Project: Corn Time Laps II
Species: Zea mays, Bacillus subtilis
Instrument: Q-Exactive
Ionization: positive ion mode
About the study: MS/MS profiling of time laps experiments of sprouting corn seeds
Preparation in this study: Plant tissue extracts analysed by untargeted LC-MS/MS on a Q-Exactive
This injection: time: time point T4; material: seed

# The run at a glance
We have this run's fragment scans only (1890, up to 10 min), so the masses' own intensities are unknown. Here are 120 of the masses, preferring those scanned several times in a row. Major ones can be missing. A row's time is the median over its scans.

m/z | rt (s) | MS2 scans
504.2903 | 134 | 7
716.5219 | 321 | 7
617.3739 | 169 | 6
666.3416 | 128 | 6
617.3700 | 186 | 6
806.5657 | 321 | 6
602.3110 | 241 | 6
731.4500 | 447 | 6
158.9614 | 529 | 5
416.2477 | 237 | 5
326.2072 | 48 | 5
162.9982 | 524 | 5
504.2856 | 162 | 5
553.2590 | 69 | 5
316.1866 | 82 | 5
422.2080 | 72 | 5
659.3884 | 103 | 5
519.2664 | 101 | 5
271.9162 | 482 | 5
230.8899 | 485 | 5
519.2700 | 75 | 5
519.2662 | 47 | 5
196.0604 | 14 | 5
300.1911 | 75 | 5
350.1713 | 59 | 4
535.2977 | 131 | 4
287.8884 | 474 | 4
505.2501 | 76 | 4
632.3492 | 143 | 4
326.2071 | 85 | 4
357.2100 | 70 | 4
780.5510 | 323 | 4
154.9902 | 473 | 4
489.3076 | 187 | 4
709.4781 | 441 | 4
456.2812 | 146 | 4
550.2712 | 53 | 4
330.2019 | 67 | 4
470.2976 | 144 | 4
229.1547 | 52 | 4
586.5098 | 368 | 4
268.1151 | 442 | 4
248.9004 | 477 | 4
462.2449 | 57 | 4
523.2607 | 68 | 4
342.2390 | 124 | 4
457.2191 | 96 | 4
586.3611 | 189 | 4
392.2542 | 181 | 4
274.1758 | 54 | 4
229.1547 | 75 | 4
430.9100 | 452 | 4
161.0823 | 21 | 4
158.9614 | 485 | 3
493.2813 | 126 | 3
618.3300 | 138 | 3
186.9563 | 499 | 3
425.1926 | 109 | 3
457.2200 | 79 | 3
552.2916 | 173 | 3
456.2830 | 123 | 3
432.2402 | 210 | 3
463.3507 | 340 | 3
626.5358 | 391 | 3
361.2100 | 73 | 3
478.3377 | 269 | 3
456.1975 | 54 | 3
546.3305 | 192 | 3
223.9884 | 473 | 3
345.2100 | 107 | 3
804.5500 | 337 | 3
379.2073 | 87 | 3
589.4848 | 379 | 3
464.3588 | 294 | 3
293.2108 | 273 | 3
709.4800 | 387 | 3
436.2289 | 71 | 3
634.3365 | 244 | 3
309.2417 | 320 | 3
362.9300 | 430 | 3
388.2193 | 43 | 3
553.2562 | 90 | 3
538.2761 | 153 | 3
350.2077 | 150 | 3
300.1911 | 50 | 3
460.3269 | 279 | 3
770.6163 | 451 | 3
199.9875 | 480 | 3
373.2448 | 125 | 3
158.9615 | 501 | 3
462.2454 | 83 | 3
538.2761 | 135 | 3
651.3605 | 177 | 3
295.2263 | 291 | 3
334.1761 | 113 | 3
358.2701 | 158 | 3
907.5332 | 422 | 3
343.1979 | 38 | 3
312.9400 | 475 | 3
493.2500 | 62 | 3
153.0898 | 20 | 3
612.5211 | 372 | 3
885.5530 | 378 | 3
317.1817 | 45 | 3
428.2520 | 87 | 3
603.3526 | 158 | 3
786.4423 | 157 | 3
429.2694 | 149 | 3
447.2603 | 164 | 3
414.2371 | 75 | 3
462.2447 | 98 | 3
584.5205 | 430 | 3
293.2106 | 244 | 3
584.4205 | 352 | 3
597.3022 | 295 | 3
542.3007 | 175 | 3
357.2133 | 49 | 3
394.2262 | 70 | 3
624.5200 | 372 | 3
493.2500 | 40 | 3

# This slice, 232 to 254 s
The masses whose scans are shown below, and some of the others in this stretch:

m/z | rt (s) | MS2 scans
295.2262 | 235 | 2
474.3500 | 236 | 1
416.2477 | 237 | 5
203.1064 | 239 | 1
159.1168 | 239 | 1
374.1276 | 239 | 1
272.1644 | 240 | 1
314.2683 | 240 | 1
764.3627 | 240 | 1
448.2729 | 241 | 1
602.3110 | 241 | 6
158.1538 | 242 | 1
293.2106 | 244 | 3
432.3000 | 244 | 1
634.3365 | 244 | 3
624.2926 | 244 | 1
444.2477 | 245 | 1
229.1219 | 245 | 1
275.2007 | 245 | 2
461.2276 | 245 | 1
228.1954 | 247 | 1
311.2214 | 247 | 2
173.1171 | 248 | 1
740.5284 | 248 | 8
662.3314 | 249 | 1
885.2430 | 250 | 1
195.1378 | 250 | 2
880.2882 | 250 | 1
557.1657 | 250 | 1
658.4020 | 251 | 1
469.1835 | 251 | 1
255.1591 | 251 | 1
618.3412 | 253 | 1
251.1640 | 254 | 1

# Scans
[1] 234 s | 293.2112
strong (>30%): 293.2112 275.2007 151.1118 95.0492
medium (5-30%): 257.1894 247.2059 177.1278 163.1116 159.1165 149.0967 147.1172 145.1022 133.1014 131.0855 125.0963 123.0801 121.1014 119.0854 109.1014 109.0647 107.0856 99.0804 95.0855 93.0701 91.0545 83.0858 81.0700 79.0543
Ion formula C18H29O3+; adduct and structure open. Confidence 1.00.
Peak assignments:
  m/z 79.0543 C6H7+
  m/z 81.0700 C6H9+
  m/z 83.0858 C6H11+
  m/z 91.0545 C7H7+
  m/z 93.0701 C7H9+
  m/z 95.0492 C6H7O+
  m/z 95.0855 C7H11+
  m/z 99.0804 C6H11O+
  m/z 107.0856 C8H11+
  m/z 109.0647 C7H9O+
  m/z 109.1014 C8H13+
  m/z 119.0854 C9H11+
  m/z 121.1014 C9H13+
  m/z 123.0801 C8H11O+
  m/z 125.0963 C8H13O+
  m/z 131.0855 C10H11+
  m/z 133.1014 C10H13+
  m/z 147.1172 C11H15+
  m/z 149.0967 C10H13O+
  m/z 151.1118 C10H15O+
  m/z 159.1165 C12H15+
  m/z 163.1116 C11H15O+
  m/z 177.1278 C12H17O+
  m/z 247.2059 C17H27O+
  m/z 257.1894 C18H25O+
  m/z 275.2007 C18H27O2+
  m/z 293.2112 C18H29O3+ (precursor)

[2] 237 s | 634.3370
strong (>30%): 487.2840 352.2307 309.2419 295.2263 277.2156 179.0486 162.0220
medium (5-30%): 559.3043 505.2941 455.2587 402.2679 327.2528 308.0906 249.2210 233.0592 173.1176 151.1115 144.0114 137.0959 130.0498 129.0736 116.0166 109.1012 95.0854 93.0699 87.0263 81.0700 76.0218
Best ion formula, uncertain: C29H52N3O10S+. Confidence 0.59.
Peak assignments:
  m/z 76.0218 C2H6NS+
  m/z 81.0700 C6H9+
  m/z 87.0263 C4H7S+
  m/z 93.0699 C7H9+
  m/z 95.0854 C7H11+
  m/z 109.1012 C8H13+
  m/z 116.0166 C4H6NOS+
  m/z 129.0736 C7H13S+
  m/z 130.0498 C5H8NO3+
  m/z 137.0959 C9H13O+
  m/z 144.0114 C5H6NO2S+
  m/z 151.1115 C10H15O+
  m/z 162.0220 C5H8NO3S+
  m/z 173.1176 C9H17O3+
  m/z 249.2210 C17H29O+
  m/z 277.2156 C18H29O2+
  m/z 295.2263 C18H31O3+
  m/z 309.2419 C19H33O3+
  m/z 327.2528 C19H35O4+
  m/z 352.2307 C20H34NO2S+
  m/z 402.2679 C21H40NO4S+
  m/z 487.2840 C24H43N2O6S+
  m/z 505.2941 C24H45N2O7S+
  m/z 559.3043 C27H47N2O8S+
Candidates for C29H51N3O10S [M+H]+, with the chance of each:
  CCCCCC(O)C(CC(=O)CCCCCCCCC(=O)OC)SCC(NC(=O)CCC(N)C(=O)O)C(=O)NCC(=O)O (in silico), p=0.08
  CCCCCCC(=O)CC(SCC(NC(=O)CCC(N)C(=O)O)C(=O)NCC(=O)O)C(O)CCCCCCCC(=O)OC (in silico), p=0.04
  not listed, p=0.88

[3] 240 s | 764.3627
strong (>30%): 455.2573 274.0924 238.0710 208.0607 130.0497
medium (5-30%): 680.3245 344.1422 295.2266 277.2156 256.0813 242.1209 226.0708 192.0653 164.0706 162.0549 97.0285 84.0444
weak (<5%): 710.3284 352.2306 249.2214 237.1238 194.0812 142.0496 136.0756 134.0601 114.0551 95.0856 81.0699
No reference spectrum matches. No formula scored well. Small ions: 130.0497 C5H8NO3+, 84.0444 C4H6NO+.

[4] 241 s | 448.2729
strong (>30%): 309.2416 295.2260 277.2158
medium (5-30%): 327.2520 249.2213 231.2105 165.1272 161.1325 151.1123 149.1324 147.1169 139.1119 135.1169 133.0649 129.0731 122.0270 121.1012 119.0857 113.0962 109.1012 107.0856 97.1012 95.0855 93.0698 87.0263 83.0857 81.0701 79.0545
Best ion formula, uncertain: C22H42NO6S+. Confidence 0.56.
Peak assignments:
  m/z 79.0545 C6H7+
  m/z 81.0701 C6H9+
  m/z 83.0857 C6H11+
  m/z 87.0263 C4H7S+
  m/z 93.0698 C7H9+
  m/z 95.0855 C7H11+
  m/z 97.1012 C7H13+
  m/z 107.0856 C8H11+
  m/z 109.1012 C8H13+
  m/z 113.0962 C7H13O+
  m/z 119.0857 C9H11+
  m/z 121.1012 C9H13+
  m/z 122.0270 C3H8NO2S+
  m/z 129.0731 C7H13S+
  m/z 133.0649 C9H9O+
  m/z 135.1169 C10H15+
  m/z 139.1119 C9H15O+
  m/z 147.1169 C11H15+
  m/z 149.1324 C11H17+
  m/z 151.1123 C10H15O+
  m/z 161.1325 C12H17+
  m/z 165.1272 C11H17O+
  m/z 231.2105 C17H27+
  m/z 249.2213 C17H29O+
  m/z 277.2158 C18H29O2+
  m/z 295.2260 C18H31O3+
  m/z 309.2416 C19H33O3+
  m/z 327.2520 C19H35O4+

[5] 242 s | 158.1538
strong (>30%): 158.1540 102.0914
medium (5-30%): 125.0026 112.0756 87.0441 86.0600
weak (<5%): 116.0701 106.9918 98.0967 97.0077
C9H20NO+; most likely C9H19NO as [M+H]+. No structure assigned.

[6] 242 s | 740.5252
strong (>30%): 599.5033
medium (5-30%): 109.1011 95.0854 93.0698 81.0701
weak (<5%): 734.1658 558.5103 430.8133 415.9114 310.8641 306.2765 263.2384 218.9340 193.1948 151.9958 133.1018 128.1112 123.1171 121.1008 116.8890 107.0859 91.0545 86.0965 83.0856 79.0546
Lipid: PE 36:4 (C41H74NO8P, [M+H]+).
Peak assignments:
  m/z 79.0546 C6H7+
  m/z 81.0701 C6H9+
  m/z 93.0698 C7H9+
  m/z 95.0854 C7H11+
  m/z 107.0859 C8H11+
  m/z 109.1011 C8H13+
  m/z 123.1171 C9H15+
  m/z 133.1018 C10H13+
  m/z 263.2384 C18H31O+
  m/z 599.5033 C39H67O4+

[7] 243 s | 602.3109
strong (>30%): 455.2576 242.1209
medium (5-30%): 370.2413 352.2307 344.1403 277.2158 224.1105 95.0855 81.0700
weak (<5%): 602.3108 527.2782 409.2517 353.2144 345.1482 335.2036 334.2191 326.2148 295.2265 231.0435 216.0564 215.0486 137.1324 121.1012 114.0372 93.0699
Best ion formula, uncertain: C28H48N3O9S+. Confidence 0.80. Likely class: Carboxylic acids and derivatives. This scan alone may not settle the call.
Peak assignments:
  m/z 81.0700 C6H9+
  m/z 95.0855 C7H11+
  m/z 224.1105 C12H18NOS+
  m/z 242.1209 C12H20NO2S+
  m/z 277.2158 C18H29O2+
  m/z 295.2265 C18H31O3+
  m/z 344.1403 C15H24N2O5S+•
  m/z 352.2307 C20H34NO2S+
  m/z 455.2576 C23H39N2O5S+
  m/z 527.2782 C26H43N2O7S+
  m/z 602.3108 C28H48N3O9S+ (precursor)

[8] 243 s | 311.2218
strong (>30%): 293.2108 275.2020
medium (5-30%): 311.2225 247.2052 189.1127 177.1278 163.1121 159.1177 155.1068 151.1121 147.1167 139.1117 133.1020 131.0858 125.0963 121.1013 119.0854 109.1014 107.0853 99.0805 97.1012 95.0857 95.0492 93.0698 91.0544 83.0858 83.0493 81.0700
Ion formula C18H31O4+; adduct and structure open. Confidence 1.00.
Peak assignments:
  m/z 81.0700 C6H9+
  m/z 83.0493 C5H7O+
  m/z 83.0858 C6H11+
  m/z 91.0544 C7H7+
  m/z 93.0698 C7H9+
  m/z 95.0492 C6H7O+
  m/z 95.0857 C7H11+
  m/z 97.1012 C7H13+
  m/z 99.0805 C6H11O+
  m/z 107.0853 C8H11+
  m/z 109.1014 C8H13+
  m/z 119.0854 C9H11+
  m/z 121.1013 C9H13+
  m/z 125.0963 C8H13O+
  m/z 131.0858 C10H11+
  m/z 133.1020 C10H13+
  m/z 139.1117 C9H15O+
  m/z 147.1167 C11H15+
  m/z 151.1121 C10H15O+
  m/z 155.1068 C9H15O2+
  m/z 159.1177 C12H15+
  m/z 163.1121 C11H15O+
  m/z 177.1278 C12H17O+
  m/z 189.1127 C9H17O4+
  m/z 247.2052 C17H27O+
  m/z 275.2020 C18H27O2+
  m/z 293.2108 C18H29O3+
  m/z 311.2225 C18H31O4+ (precursor)

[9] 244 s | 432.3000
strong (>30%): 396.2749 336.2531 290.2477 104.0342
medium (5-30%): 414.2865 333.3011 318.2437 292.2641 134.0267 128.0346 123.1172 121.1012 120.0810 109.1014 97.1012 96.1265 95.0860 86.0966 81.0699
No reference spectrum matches. No formula scored well. Small ions: 128.0346 C5H6NO3+, 123.1172 C9H15+, 121.1012 C9H13+, 120.0810 C8H10N+, 109.1014 C8H13+, 104.0342 C3H6NO3+, 97.1012 C7H13+, 95.0860 C7H11+, 86.0966 C5H12N+, 81.0699 C6H9+.

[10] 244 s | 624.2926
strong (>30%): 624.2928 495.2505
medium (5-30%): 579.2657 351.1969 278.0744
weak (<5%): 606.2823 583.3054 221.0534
Best ion formula, uncertain: C28H47N3NaO9S+. Confidence 0.83. Likely class: Carboxylic acids and derivatives.
Peak assignments:
  m/z 221.0534 C8H10N2NaO4+
  m/z 495.2505 C23H40N2NaO6S+
  m/z 606.2823 C28H45N3NaO8S+
  m/z 624.2928 C28H47N3NaO9S+ (precursor)

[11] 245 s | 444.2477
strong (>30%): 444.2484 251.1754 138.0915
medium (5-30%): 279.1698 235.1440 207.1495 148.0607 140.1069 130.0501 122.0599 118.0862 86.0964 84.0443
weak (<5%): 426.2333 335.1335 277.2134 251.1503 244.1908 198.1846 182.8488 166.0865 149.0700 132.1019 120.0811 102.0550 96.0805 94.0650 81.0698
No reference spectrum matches. Tentative formulas, best first: C24H34N3O5+ 0.42. Small ions: 130.0501 C5H8NO3+, 118.0862 C5H12NO2+, 86.0964 C5H12N+, 84.0443 C4H6NO+.

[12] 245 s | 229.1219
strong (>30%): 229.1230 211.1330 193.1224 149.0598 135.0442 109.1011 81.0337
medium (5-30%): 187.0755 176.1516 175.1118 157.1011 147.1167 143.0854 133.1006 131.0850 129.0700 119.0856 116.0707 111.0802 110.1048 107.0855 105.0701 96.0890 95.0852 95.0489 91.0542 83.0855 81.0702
Best ion formula, uncertain: C15H17O2+. Confidence 0.84.
Peak assignments:
  m/z 81.0337 C5H5O+
  m/z 81.0702 C6H9+
  m/z 83.0855 C6H11+
  m/z 91.0542 C7H7+
  m/z 95.0489 C6H7O+
  m/z 95.0852 C7H11+
  m/z 105.0701 C8H9+
  m/z 107.0855 C8H11+
  m/z 109.1011 C8H13+
  m/z 111.0802 C7H11O+
  m/z 119.0856 C9H11+
  m/z 129.0700 C10H9+
  m/z 131.0850 C10H11+
  m/z 133.1006 C10H13+
  m/z 135.0442 C8H7O2+
  m/z 143.0854 C11H11+
  m/z 147.1167 C11H15+
  m/z 149.0598 C9H9O2+
  m/z 157.1011 C12H13+
  m/z 175.1118 C12H15O+
  m/z 187.0755 C12H11O2+
  m/z 229.1230 C15H17O2+ (precursor)

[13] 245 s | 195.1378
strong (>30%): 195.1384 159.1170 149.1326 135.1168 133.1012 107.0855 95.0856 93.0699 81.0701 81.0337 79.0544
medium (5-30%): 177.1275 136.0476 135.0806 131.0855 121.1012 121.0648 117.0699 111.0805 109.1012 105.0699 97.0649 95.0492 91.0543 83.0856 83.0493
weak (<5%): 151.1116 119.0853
Ion formula C12H19O2+; adduct and structure open. Confidence 1.00.
Peak assignments:
  m/z 79.0544 C6H7+
  m/z 81.0337 C5H5O+
  m/z 81.0701 C6H9+
  m/z 83.0493 C5H7O+
  m/z 83.0856 C6H11+
  m/z 91.0543 C7H7+
  m/z 93.0699 C7H9+
  m/z 95.0492 C6H7O+
  m/z 95.0856 C7H11+
  m/z 97.0649 C6H9O+
  m/z 105.0699 C8H9+
  m/z 107.0855 C8H11+
  m/z 109.1012 C8H13+
  m/z 111.0805 C7H11O+
  m/z 117.0699 C9H9+
  m/z 119.0853 C9H11+
  m/z 121.0648 C8H9O+
  m/z 121.1012 C9H13+
  m/z 131.0855 C10H11+
  m/z 133.1012 C10H13+
  m/z 135.0806 C9H11O+
  m/z 135.1168 C10H15+
  m/z 149.1326 C11H17+
  m/z 151.1116 C10H15O+
  m/z 159.1170 C12H15+
  m/z 177.1275 C12H17O+
  m/z 195.1384 C12H19O2+ (precursor)

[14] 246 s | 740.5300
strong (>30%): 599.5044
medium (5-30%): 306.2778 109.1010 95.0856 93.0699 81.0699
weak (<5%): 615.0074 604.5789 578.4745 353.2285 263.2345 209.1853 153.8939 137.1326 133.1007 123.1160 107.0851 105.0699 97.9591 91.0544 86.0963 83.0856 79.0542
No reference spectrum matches. Tentative formulas, best first: C41H74NO10+ 0.56. The first would be C41H73NO10 as [M+H]+. If C41H74NO10+: peaks explained: 599.5044 C39H67O4+, 306.2778 C20H36NO+, 133.1007 C10H13+, 123.1160 C9H15+, 109.1010 C8H13+, 107.0851 C8H11+, 95.0856 C7H11+, 93.0699 C7H9+, 81.0699 C6H9+.

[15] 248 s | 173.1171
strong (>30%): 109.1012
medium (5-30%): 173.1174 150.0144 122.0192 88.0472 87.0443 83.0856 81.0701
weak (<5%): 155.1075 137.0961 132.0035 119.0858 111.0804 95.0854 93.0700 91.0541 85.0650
Ion formula C9H17O3+; adduct and structure open. Confidence 1.00.
Peak assignments:
  m/z 81.0701 C6H9+
  m/z 83.0856 C6H11+
  m/z 87.0443 C4H7O2+
  m/z 95.0854 C7H11+
  m/z 109.1012 C8H13+
  m/z 119.0858 C9H11+
  m/z 155.1075 C9H15O2+
  m/z 173.1174 C9H17O3+ (precursor)

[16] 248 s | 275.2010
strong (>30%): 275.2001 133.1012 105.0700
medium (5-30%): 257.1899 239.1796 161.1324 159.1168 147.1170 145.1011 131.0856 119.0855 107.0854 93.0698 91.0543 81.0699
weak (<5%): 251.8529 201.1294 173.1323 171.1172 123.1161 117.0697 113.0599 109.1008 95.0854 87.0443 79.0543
Ion formula C18H27O2+; adduct and structure open. Confidence 1.00. Likely class: Fatty Acyls.
Peak assignments:
  m/z 79.0543 C6H7+
  m/z 81.0699 C6H9+
  m/z 87.0443 C4H7O2+
  m/z 91.0543 C7H7+
  m/z 93.0698 C7H9+
  m/z 95.0854 C7H11+
  m/z 105.0700 C8H9+
  m/z 107.0854 C8H11+
  m/z 109.1008 C8H13+
  m/z 113.0599 C6H9O2+
  m/z 117.0697 C9H9+
  m/z 119.0855 C9H11+
  m/z 123.1161 C9H15+
  m/z 131.0856 C10H11+
  m/z 133.1012 C10H13+
  m/z 145.1011 C11H13+
  m/z 147.1170 C11H15+
  m/z 159.1168 C12H15+
  m/z 161.1324 C12H17+
  m/z 171.1172 C13H15+
  m/z 173.1323 C13H17+
  m/z 239.1796 C18H23+
  m/z 257.1899 C18H25O+
  m/z 275.2001 C18H27O2+ (precursor)

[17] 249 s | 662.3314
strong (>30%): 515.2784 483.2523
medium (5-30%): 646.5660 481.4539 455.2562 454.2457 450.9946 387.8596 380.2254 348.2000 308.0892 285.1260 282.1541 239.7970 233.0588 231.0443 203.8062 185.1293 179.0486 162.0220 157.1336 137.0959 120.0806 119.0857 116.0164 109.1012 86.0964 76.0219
Best ion formula, uncertain: C30H52N3O11S+. Confidence 0.77.
Peak assignments:
  m/z 76.0219 C2H6NS+
  m/z 86.0964 C5H12N+
  m/z 109.1012 C8H13+
  m/z 116.0164 C4H6NOS+
  m/z 119.0857 C9H11+
  m/z 120.0806 C8H10N+
  m/z 137.0959 C9H13O+
  m/z 157.1336 C8H17N2O+
  m/z 162.0220 C5H8NO3S+
  m/z 185.1293 C9H17N2O2+
  m/z 380.2254 C21H34NO3S+
  m/z 455.2562 C23H39N2O5S+

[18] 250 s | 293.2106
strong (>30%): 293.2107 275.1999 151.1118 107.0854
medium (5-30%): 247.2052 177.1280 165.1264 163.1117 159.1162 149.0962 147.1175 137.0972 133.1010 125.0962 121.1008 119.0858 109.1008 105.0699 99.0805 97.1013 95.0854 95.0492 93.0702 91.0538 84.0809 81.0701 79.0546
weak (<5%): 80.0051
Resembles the [M+H-H2O]+ spectrum of FA 18:3;O (m/z 277.2162); the precursor differs by +O. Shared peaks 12, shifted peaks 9. That gives C18H29O3+. The formula is firmer than the structure.
Peak assignments:
  m/z 79.0546 C6H7+
  m/z 81.0701 C6H9+
  m/z 91.0538 C7H7+
  m/z 93.0702 C7H9+
  m/z 95.0492 C6H7O+
  m/z 95.0854 C7H11+
  m/z 97.1013 C7H13+
  m/z 99.0805 C6H11O+
  m/z 105.0699 C8H9+
  m/z 107.0854 C8H11+
  m/z 109.1008 C8H13+
  m/z 119.0858 C9H11+
  m/z 121.1008 C9H13+
  m/z 125.0962 C8H13O+
  m/z 133.1010 C10H13+
  m/z 147.1175 C11H15+
  m/z 149.0962 C10H13O+
  m/z 151.1118 C10H15O+
  m/z 159.1162 C12H15+
  m/z 163.1117 C11H15O+
  m/z 165.1264 C11H17O+
  m/z 177.1280 C12H17O+
  m/z 247.2052 C17H27O+
  m/z 275.1999 C18H27O2+
  m/z 293.2107 C18H29O3+ (precursor)

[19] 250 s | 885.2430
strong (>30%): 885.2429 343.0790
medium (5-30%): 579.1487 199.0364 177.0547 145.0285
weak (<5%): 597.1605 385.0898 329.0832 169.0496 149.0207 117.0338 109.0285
Tentatively COc1cc(C=CC(=O)OCC2OC(COC(C)=O)(OC3OC(COC(C)=O)C(O)C(OC(C)=O)C3OC(C)=O)C(OC(=O)C=Cc3ccc(O)c(OC)c3)C2O)ccc1O or a related isomer (C40H46O21, [M+Na]+). Confidence 0.53. Likely class: Carboxylic acids and derivatives.
Peak assignments:
  m/z 145.0285 C9H5O2+
  m/z 149.0207 C6H6NaO3+
  m/z 169.0496 C8H9O4+
  m/z 177.0547 C10H9O3+
  m/z 199.0364 C10H8NaO3+
  m/z 329.0832 C12H18NaO9+
  m/z 885.2429 C40H46NaO21+ (precursor)

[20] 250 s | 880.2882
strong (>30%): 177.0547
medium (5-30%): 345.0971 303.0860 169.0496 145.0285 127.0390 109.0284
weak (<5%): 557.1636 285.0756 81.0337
Appears at about the same time as scan 19, and together they fit one molecule, C40H46O21, as [M+Na]+ there and [M+NH4]+ here. Tentatively COc1cc(C=CC(=O)OCC2OC(COC(C)=O)(OC3OC(COC(C)=O)C(O)C(OC(C)=O)C3OC(C)=O)C(OC(=O)C=Cc3ccc(O)c(OC)c3)C2O)ccc1O or a related isomer (C40H46O21, [M+NH4]+). Confidence 0.53. Likely class: Carboxylic acids and derivatives.
Peak assignments:
  m/z 109.0284 C6H5O2+
  m/z 127.0390 C6H7O3+
  m/z 145.0285 C9H5O2+
  m/z 169.0496 C8H9O4+
  m/z 177.0547 C10H9O3+
  m/z 303.0860 C16H15O6+
  m/z 345.0971 C18H17O7+

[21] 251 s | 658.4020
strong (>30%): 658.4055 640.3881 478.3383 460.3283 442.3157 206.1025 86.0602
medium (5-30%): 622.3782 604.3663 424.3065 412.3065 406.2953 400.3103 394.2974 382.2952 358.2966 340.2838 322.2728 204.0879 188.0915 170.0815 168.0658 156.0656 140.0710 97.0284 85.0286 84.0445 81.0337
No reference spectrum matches. Tentative formulas, best first: C34H62NO7P2+ 0.77. The first would be C34H61NO7P2 as [M+H]+. If C34H62NO7P2+: fragments: 640.3881 C34H60NO6P2+, 622.3782 C34H58NO5P2+, 604.3663 C34H56NO4P2+, 406.2953 C24H40NO4+, 382.2952 C22H40NO4+, 358.2966 C20H40NO4+, 340.2838 C20H38NO3+, 322.2728 C20H36NO2+, 188.0915 C8H14NO4+, 170.0815 C8H12NO3+, 168.0658 C8H10NO3+, 156.0656 C7H10NO3+, 140.0710 C7H10NO2+, 97.0284 C5H5O2+, 86.0602 C4H8NO+, 85.0286 C4H5O2+, 84.0445 C4H6NO+, 81.0337 C5H5O+. Precursor loses C6H12O6 to 478.3383.

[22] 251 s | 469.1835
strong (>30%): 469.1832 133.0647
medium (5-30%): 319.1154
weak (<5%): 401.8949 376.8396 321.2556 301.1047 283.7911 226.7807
Best ion formula, uncertain: C24H30NaO8+. Confidence 0.54.
Peak assignments:
  m/z 133.0647 C9H9O+
  m/z 319.1154 C15H20NaO6+
  m/z 469.1832 C24H30NaO8+ (precursor)

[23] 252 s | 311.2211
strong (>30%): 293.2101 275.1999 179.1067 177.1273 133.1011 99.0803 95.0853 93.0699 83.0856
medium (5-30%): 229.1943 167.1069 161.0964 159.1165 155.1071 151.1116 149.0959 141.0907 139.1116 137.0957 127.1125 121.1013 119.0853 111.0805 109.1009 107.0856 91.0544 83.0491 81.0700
Ion formula C18H31O4+; adduct and structure open. Confidence 1.00. Likely class: Fatty Acyls.
Peak assignments:
  m/z 81.0700 C6H9+
  m/z 83.0491 C5H7O+
  m/z 83.0856 C6H11+
  m/z 91.0544 C7H7+
  m/z 93.0699 C7H9+
  m/z 95.0853 C7H11+
  m/z 99.0803 C6H11O+
  m/z 107.0856 C8H11+
  m/z 109.1009 C8H13+
  m/z 111.0805 C7H11O+
  m/z 119.0853 C9H11+
  m/z 121.1013 C9H13+
  m/z 127.1125 C8H15O+
  m/z 133.1011 C10H13+
  m/z 137.0957 C9H13O+
  m/z 139.1116 C9H15O+
  m/z 141.0907 C8H13O2+
  m/z 149.0959 C10H13O+
  m/z 151.1116 C10H15O+
  m/z 155.1071 C9H15O2+
  m/z 159.1165 C12H15+
  m/z 161.0964 C11H13O+
  m/z 167.1069 C10H15O2+
  m/z 177.1273 C12H17O+
  m/z 179.1067 C11H15O2+
  m/z 229.1943 C17H25+
  m/z 275.1999 C18H27O2+
  m/z 293.2101 C18H29O3+

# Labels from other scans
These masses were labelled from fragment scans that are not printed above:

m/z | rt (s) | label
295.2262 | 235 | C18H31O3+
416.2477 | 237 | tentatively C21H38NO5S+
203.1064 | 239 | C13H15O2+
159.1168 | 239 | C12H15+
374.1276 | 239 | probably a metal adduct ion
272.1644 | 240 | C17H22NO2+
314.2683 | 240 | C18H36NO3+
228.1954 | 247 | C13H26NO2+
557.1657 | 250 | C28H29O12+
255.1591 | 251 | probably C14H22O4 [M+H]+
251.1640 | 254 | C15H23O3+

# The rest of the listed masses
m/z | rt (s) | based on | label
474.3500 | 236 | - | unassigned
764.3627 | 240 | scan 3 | unassigned
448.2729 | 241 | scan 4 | tentatively C22H42NO6S+
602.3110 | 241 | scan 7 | tentatively C28H48N3O9S+
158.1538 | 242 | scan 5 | probably C9H19NO [M+H]+
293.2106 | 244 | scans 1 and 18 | C18H29O3+
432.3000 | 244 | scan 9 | unassigned
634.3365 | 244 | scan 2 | tentatively C29H52N3O10S+
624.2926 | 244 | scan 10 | tentatively C28H47N3NaO9S+
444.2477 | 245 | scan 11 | unassigned
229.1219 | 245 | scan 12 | tentatively C15H17O2+
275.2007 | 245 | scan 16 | C18H27O2+
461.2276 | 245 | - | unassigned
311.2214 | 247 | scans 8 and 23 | C18H31O4+
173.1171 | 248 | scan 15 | C9H17O3+
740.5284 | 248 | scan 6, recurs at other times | PE 36:4, C41H74NO8P [M+H]+ (perhaps background, or a peak's tail)
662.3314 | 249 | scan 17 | tentatively C30H52N3O11S+
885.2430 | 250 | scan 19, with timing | probably [M+Na]+ of the molecule that gives 880.2882 (C40H46O21)
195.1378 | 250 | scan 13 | C12H19O2+
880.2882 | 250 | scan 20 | tentatively COc1cc(C=CC(=O)OCC2OC(COC(C)=O)(OC3OC(COC(C)=O)C(O)C(OC(C)=O)C3OC(C)=O)C(OC(=O)C=Cc3ccc(O)c(OC)c3)C2O)ccc1O or an isomer, C40H46O21 [M+NH4]+
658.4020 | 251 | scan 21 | unassigned
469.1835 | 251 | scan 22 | tentatively C24H30NaO8+
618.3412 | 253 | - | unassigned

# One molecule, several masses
- At 250 s, 2 masses probably come from one molecule, tentatively COc1cc(C=CC(=O)OCC2OC(COC(C)=O)(OC3OC(COC(C)=O)C(O)C(OC(C)=O)C3OC(C)=O)C(OC(=O)C=Cc3ccc(O)c(OC)c3)C2O)ccc1O or an isomer (C40H46O21): 880.2882 [M+NH4]+ and 885.2430 [M+Na]+.